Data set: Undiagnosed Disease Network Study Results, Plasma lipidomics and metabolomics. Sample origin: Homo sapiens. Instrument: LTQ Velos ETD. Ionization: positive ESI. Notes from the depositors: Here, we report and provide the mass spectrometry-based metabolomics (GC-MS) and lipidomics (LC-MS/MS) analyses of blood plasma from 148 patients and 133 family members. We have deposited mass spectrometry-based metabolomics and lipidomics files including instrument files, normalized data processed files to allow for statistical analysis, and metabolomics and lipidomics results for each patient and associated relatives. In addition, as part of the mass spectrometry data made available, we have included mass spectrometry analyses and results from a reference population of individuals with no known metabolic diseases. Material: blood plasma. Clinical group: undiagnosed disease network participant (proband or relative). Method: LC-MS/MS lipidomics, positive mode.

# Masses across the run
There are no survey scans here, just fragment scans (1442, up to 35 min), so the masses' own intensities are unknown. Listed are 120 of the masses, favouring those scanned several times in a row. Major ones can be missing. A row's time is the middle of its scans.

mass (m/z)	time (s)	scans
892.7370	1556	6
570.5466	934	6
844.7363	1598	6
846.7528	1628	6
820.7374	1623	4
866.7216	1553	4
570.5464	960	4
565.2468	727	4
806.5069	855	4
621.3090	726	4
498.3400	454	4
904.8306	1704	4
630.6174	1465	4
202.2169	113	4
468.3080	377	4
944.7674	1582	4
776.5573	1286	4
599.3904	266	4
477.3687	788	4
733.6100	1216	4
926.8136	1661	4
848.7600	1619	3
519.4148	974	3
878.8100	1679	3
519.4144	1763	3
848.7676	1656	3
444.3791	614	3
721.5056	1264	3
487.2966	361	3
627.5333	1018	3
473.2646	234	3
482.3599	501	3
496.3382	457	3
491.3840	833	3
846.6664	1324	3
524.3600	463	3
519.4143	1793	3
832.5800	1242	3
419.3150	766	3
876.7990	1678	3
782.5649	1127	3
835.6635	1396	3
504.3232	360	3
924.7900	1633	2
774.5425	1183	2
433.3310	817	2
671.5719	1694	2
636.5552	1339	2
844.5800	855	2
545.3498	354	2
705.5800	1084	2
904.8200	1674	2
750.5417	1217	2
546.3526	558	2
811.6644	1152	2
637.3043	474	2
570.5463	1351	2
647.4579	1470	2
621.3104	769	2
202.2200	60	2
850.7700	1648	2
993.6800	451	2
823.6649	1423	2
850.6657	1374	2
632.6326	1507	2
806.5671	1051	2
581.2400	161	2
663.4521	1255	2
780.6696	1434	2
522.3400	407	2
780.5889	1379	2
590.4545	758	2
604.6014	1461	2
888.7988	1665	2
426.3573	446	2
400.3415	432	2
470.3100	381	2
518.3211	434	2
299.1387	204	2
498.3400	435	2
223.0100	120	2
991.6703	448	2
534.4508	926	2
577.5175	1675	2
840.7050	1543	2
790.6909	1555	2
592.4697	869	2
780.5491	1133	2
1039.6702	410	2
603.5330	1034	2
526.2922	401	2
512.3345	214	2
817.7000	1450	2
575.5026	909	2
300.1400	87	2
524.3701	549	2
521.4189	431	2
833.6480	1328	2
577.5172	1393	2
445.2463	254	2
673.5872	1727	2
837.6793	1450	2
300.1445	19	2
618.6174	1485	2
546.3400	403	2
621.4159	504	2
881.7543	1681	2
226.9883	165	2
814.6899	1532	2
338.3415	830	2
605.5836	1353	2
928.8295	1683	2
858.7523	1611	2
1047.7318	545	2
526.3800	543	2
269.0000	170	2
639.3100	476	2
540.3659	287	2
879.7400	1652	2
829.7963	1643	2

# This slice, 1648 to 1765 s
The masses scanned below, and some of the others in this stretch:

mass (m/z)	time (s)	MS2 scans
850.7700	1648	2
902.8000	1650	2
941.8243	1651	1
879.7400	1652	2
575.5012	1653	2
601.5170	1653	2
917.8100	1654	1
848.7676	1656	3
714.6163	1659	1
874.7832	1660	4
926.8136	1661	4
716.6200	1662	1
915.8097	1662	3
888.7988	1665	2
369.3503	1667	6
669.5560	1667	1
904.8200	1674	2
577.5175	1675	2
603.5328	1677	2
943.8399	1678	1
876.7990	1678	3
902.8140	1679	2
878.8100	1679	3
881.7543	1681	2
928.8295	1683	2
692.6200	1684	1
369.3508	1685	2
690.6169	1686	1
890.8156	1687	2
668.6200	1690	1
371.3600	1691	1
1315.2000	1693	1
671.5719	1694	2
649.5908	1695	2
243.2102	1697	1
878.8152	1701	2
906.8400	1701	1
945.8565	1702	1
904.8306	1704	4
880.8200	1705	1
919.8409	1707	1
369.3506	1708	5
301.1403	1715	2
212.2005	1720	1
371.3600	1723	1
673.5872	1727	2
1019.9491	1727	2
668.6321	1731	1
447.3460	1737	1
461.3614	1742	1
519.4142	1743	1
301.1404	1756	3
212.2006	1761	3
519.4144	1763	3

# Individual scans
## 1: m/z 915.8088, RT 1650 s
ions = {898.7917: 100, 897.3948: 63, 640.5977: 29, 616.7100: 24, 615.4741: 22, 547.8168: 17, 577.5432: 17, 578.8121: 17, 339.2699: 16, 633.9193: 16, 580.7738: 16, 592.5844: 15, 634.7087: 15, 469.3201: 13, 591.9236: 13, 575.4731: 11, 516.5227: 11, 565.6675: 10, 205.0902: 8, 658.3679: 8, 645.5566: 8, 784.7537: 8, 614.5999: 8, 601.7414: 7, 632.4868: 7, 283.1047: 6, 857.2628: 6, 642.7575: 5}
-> Composition C57H107N2O6+; not identified further. Another ion of the same compound would help confirm this.

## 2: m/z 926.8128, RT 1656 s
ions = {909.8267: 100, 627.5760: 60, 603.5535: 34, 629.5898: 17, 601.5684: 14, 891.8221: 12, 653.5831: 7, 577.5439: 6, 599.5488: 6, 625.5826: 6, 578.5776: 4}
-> Composition C59H108NO6+; not identified further. This scan alone may not settle the call.

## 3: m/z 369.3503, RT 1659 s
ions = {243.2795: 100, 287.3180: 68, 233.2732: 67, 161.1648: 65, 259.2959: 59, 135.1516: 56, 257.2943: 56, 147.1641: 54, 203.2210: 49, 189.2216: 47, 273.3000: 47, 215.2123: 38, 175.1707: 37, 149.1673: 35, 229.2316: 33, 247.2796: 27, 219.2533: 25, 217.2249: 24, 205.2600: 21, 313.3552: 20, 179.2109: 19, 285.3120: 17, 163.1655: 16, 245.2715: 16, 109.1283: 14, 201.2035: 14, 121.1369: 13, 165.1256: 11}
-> Composition C27H45+; not identified further. This scan alone may not settle the call. Some main peaks are unassigned, so the spectrum may be mixed.

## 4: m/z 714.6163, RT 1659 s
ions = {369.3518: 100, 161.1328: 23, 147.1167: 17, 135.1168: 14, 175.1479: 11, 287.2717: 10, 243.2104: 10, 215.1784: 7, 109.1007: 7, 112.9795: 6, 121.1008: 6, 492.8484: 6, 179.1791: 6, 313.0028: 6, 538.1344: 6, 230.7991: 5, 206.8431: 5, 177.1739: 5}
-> CE 22:6, C49H76O2, [M+NH4]+; cholesteryl ester by its class-specific fragments. Double-bond position and branching are not determined.
Assigned peaks:
109.1007 = C8H13+
121.1008 = C9H13+
135.1168 = C10H15+
147.1167 = C11H15+
161.1328 = C12H17+
175.1479 = C13H19+
179.1791 = C13H23+
243.2104 = C18H27+
369.3518 = C27H45+

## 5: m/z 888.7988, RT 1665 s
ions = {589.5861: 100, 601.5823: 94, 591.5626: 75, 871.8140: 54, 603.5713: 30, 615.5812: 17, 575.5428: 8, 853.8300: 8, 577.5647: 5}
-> Tentative composition C56H106NO6+.

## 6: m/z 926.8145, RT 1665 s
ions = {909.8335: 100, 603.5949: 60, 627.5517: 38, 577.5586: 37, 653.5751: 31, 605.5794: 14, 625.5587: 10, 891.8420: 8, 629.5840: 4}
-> Tentative composition C59H108NO6+. This scan alone may not settle the call.

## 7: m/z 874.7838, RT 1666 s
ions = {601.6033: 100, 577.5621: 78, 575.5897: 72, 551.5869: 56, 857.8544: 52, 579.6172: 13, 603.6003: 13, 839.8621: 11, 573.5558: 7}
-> Tentative composition C55H104NO6+.

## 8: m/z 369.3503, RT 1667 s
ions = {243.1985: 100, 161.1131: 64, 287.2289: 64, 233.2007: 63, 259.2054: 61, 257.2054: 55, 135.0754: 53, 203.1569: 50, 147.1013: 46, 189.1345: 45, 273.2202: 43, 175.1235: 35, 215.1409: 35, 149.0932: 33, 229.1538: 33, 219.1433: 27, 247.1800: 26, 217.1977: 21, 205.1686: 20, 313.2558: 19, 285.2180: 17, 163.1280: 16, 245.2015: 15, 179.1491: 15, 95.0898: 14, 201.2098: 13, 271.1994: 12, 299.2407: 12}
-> Composition C27H45+; not identified further. This scan alone may not settle the call. Some main peaks are unassigned, so the spectrum may be mixed.

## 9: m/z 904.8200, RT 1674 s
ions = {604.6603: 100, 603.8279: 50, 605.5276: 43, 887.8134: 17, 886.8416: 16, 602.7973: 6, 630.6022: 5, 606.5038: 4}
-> Tentative composition C57H108NO6+. What was isolated is the M+2 isotope of that ion.

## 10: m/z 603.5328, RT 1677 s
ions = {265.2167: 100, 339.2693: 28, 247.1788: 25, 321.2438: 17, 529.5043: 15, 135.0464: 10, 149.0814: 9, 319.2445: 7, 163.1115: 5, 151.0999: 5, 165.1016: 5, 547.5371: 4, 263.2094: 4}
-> Ion C39H71O4+, likely [M+H-H2O]+ of C39H72O5; structure open. Likely class: Glycerolipids. This scan alone may not settle the call.
Assigned peaks:
149.0814 = C6H13O4+
163.1115 = C11H15O+
265.2167 = C17H29O2+
321.2438 = C20H33O3+

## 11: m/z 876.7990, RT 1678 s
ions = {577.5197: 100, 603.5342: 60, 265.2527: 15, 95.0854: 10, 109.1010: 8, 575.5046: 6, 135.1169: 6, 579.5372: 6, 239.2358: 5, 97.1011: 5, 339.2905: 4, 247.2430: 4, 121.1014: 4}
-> Lipid: TG 52:2 (C55H102O6, [M+NH4]+).
Assigned peaks:
95.0854 = C7H11+
97.1011 = C7H13+
109.1010 = C8H13+
121.1014 = C9H13+
135.1169 = C10H15+
247.2430 = C18H31+
265.2527 = C18H33O+
339.2905 = C21H39O3+
575.5046 = C37H67O4+
577.5197 = C37H69O4+
579.5372 = C37H71O4+
603.5342 = C39H71O4+

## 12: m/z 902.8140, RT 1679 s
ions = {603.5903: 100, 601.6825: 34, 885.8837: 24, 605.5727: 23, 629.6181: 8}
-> Composition C57H108NO6+; not identified further.

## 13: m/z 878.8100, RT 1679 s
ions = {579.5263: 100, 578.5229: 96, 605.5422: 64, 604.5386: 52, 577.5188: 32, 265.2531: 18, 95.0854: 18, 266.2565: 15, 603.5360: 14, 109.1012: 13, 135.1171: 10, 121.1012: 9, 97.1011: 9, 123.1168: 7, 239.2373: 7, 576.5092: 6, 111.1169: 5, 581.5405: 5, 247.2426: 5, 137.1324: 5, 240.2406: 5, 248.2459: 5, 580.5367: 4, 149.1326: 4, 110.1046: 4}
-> Tentative composition C55H106NO6+. What was isolated is the M+2 isotope of that ion.

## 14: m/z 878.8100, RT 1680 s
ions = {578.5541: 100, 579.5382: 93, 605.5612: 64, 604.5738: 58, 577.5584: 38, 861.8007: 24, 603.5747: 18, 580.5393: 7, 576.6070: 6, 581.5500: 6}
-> Tentative composition C55H106NO6+. What was isolated is the M+2 isotope of that ion.

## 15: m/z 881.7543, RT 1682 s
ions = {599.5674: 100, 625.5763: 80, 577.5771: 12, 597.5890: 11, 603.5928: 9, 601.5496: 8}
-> Appears at about the same time as scan 11, and the two masses fit one molecule, C55H102O6, as [M+NH4]+ there and [M+Na]+ here. That would make the ion C55H102NaO6+.

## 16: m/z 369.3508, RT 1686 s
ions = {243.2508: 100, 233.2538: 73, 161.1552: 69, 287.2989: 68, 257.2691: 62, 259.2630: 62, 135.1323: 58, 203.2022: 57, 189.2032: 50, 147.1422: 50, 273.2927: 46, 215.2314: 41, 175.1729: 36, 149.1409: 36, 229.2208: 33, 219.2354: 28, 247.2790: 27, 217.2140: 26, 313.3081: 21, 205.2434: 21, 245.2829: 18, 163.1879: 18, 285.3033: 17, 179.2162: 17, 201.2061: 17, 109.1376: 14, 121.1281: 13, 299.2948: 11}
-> Composition C27H45+; not identified further. This scan alone may not settle the call. Some main peaks are unassigned, so the spectrum may be mixed.

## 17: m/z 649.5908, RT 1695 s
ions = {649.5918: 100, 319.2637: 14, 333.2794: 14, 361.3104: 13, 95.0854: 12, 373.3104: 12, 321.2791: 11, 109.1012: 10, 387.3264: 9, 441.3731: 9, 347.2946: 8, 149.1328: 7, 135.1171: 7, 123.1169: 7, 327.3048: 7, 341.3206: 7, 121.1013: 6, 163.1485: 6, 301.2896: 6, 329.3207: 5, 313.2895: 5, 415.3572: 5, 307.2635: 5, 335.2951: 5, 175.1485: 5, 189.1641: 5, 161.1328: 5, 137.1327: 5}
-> A weak lead: CE 18:2, C45H76O2, [M+H]+.
Assigned peaks:
95.0854 = C7H11+
109.1012 = C8H13+
121.1013 = C9H13+
123.1169 = C9H15+
135.1171 = C10H15+
137.1327 = C10H17+
149.1328 = C11H17+
161.1328 = C12H17+
163.1485 = C12H19+
175.1485 = C13H19+
189.1641 = C14H21+
301.2896 = C22H37+
307.2635 = C20H35O2+
313.2895 = C23H37+
319.2637 = C21H35O2+
321.2791 = C21H37O2+
327.3048 = C24H39+
329.3207 = C24H41+
333.2794 = C22H37O2+
335.2951 = C22H39O2+
341.3206 = C25H41+
347.2946 = C23H39O2+
361.3104 = C24H41O2+
373.3104 = C25H41O2+
387.3264 = C26H43O2+
415.3572 = C28H47O2+
441.3731 = C30H49O2+
649.5918 = precursor

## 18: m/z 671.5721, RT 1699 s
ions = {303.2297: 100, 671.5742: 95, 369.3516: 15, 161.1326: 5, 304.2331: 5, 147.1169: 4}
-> Elutes with scan 17, and the two masses fit one molecule, C45H76O2, as [M+H]+ there and [M+Na]+ here. C45H76O2, [M+Na]+: CE 18:2 or an isomer (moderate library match).
Assigned peaks:
161.1326 = C12H17+
303.2297 = C18H32NaO2+
369.3516 = C27H45+
671.5742 = precursor

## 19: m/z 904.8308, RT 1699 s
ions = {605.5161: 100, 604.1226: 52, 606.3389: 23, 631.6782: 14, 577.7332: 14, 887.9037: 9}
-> Ion C57H110NO6+, likely [M+NH4]+ of C57H106O6; structure open.
Assigned peaks:
605.5161 = C38H69O5+
631.6782 = C44H87O+

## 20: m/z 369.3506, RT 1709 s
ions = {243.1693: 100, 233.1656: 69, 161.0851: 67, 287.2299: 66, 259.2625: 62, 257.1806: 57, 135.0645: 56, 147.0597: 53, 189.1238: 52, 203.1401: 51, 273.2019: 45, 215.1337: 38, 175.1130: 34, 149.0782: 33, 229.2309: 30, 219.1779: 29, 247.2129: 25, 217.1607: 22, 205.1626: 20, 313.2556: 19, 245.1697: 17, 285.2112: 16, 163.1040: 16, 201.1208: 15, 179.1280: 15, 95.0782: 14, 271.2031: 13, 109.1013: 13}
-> Composition C27H45+; not identified further. This scan alone may not settle the call. Some main peaks are unassigned, so the spectrum may be mixed.

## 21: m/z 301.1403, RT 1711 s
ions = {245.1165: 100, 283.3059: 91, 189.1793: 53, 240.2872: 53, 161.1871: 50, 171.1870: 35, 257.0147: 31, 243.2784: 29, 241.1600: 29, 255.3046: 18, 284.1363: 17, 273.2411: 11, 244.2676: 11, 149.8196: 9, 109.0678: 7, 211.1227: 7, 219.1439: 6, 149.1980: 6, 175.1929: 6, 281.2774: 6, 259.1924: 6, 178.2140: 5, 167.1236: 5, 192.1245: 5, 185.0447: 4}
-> Tentative composition C16H22NaO4+.

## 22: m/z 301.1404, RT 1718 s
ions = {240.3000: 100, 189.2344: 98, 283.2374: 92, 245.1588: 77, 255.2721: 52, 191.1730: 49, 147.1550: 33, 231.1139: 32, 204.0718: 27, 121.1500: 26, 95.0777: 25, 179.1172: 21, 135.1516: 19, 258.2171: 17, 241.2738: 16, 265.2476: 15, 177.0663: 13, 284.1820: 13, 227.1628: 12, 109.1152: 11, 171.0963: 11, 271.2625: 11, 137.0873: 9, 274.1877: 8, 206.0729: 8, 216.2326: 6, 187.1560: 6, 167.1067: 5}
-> Tentative composition C16H22NaO4+. This scan alone may not settle the call. Some main peaks are unassigned, so the spectrum may be mixed.

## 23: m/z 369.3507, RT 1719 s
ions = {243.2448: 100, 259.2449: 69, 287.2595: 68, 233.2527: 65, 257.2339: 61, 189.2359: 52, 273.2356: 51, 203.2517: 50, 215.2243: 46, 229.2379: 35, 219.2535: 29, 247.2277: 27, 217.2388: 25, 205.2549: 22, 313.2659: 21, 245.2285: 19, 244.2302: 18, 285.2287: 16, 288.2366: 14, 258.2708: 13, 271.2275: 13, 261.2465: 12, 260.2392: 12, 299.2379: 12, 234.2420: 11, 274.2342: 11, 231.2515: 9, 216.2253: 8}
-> Composition C27H45+; not identified further. This scan alone may not settle the call. Some main peaks are unassigned, so the spectrum may be mixed.

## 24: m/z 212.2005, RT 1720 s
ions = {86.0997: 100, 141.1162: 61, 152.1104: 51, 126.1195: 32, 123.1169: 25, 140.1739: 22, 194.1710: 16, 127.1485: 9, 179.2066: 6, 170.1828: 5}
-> Tentative composition C13H26NO+. Some main peaks are unassigned, so the spectrum may be mixed.

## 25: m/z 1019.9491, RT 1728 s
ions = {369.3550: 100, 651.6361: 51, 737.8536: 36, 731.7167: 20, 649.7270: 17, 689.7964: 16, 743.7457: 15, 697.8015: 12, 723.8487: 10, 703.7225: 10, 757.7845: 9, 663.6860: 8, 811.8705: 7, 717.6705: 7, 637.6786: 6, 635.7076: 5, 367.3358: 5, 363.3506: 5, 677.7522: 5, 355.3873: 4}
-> Tentative composition C72H123O2+. This scan alone may not settle the call.

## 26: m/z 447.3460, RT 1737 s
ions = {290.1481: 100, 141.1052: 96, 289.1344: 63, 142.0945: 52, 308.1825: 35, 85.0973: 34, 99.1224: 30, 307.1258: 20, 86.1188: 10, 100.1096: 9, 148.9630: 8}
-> Tentative composition C28H47O4+. This scan alone may not settle the call. Some main peaks are unassigned, so the spectrum may be mixed.

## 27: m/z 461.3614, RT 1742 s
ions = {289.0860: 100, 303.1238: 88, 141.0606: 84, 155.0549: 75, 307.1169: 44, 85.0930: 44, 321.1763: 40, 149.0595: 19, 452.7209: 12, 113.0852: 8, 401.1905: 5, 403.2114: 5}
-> Tentative composition C29H49O4+. Another ion of the same compound would help confirm this. Some main peaks are unassigned, so the spectrum may be mixed.

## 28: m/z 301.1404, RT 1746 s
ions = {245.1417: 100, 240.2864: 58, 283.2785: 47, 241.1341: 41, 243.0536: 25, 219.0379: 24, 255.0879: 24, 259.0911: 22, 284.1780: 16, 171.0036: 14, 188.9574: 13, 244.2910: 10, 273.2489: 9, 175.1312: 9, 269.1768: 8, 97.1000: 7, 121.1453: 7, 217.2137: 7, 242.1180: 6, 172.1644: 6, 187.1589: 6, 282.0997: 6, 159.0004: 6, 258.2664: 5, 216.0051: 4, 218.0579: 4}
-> Tentative composition C16H22NaO4+. This scan alone may not settle the call.

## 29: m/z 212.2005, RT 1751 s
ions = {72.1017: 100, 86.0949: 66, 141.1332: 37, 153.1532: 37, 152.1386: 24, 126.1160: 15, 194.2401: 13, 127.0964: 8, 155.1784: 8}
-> Tentative composition C13H26NO+. Some main peaks are unassigned, so the spectrum may be mixed.

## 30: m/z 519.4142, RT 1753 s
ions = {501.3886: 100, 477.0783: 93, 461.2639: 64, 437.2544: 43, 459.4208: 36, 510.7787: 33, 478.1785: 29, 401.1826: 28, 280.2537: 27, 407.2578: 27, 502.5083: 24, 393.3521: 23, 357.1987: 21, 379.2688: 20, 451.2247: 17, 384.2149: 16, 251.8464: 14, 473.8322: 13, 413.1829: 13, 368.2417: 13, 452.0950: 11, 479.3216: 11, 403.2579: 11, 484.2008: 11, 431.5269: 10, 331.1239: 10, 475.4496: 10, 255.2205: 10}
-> Tentative composition C31H55N2O4+. Another ion of the same compound would help confirm this. Some main peaks are unassigned, so the spectrum may be mixed.

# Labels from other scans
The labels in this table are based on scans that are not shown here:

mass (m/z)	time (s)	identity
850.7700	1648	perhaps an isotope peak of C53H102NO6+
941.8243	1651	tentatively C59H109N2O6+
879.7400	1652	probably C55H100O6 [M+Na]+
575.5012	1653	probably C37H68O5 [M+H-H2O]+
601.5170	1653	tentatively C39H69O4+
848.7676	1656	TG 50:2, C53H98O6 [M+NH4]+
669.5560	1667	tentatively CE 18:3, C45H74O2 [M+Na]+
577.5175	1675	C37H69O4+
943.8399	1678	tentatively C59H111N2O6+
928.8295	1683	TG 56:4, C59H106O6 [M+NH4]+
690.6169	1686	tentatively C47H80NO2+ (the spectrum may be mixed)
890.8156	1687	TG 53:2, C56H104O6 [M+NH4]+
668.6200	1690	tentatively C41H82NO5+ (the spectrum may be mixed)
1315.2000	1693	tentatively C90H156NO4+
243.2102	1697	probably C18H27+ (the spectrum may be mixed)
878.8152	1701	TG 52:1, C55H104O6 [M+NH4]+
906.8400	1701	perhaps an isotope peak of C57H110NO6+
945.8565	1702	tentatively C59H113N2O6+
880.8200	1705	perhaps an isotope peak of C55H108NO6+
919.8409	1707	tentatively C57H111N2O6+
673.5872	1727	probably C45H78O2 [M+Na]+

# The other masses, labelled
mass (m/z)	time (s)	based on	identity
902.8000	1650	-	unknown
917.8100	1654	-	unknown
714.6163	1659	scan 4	CE 22:6, C49H76O2 [M+NH4]+
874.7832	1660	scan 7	tentatively C55H104NO6+
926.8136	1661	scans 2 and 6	probably C59H108NO6+
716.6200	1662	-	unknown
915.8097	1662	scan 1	probably C57H107N2O6+
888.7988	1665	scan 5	tentatively C56H106NO6+
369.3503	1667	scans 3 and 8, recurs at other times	probably C27H45+ (the spectrum may be mixed) (perhaps background, or a peak's tail)
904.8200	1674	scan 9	perhaps an isotope peak of C57H108NO6+
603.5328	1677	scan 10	probably C39H72O5 [M+H-H2O]+
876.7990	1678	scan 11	TG 52:2, C55H102O6 [M+NH4]+
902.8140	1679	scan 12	probably C57H108NO6+
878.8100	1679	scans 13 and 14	perhaps an isotope peak of C55H106NO6+
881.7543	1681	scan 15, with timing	probably [M+Na]+ of the molecule that gives 876.7990 (TG 52:2)
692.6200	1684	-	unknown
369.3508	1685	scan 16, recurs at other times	probably C27H45+ (the spectrum may be mixed) (perhaps background, or a peak's tail)
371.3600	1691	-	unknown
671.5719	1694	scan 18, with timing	probably [M+Na]+ of the molecule that gives 649.5908 (tentatively CE 18:2)
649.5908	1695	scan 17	tentatively CE 18:2, C45H76O2 [M+H]+
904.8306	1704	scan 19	probably C57H106O6 [M+NH4]+
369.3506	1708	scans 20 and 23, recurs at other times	probably C27H45+ (the spectrum may be mixed) (perhaps background, or a peak's tail)
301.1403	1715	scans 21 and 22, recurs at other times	tentatively C16H22NaO4+ (perhaps background, or a peak's tail)
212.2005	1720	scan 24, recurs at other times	tentatively C13H26NO+ (the spectrum may be mixed) (perhaps background, or a peak's tail)
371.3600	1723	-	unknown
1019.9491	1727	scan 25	tentatively C72H123O2+
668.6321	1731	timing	probably [M+NH4]+ of the molecule that gives 673.5872 (C45H78O2)
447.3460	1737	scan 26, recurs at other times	tentatively C28H47O4+ (the spectrum may be mixed) (perhaps background, or a peak's tail)
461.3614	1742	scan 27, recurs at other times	tentatively C29H49O4+ (the spectrum may be mixed) (perhaps background, or a peak's tail)
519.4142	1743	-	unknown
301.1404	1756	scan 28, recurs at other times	tentatively C16H22NaO4+ (perhaps background, or a peak's tail)
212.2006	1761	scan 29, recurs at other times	tentatively C13H26NO+ (the spectrum may be mixed) (perhaps background, or a peak's tail)
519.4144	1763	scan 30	tentatively C31H55N2O4+ (the spectrum may be mixed)

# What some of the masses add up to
- At 1678 s, 2 masses probably come from one molecule, TG 52:2 (C55H102O6): 876.7990 [M+NH4]+ and 881.7543 [M+Na]+.
- At 1695 s, 2 masses probably come from one molecule, tentatively CE 18:2 (C45H76O2): 649.5908 [M+H]+ and 671.5719 [M+Na]+.
- At 1727 s, 2 masses probably come from one molecule, C45H78O2: 673.5872 [M+Na]+ and 668.6321 [M+NH4]+.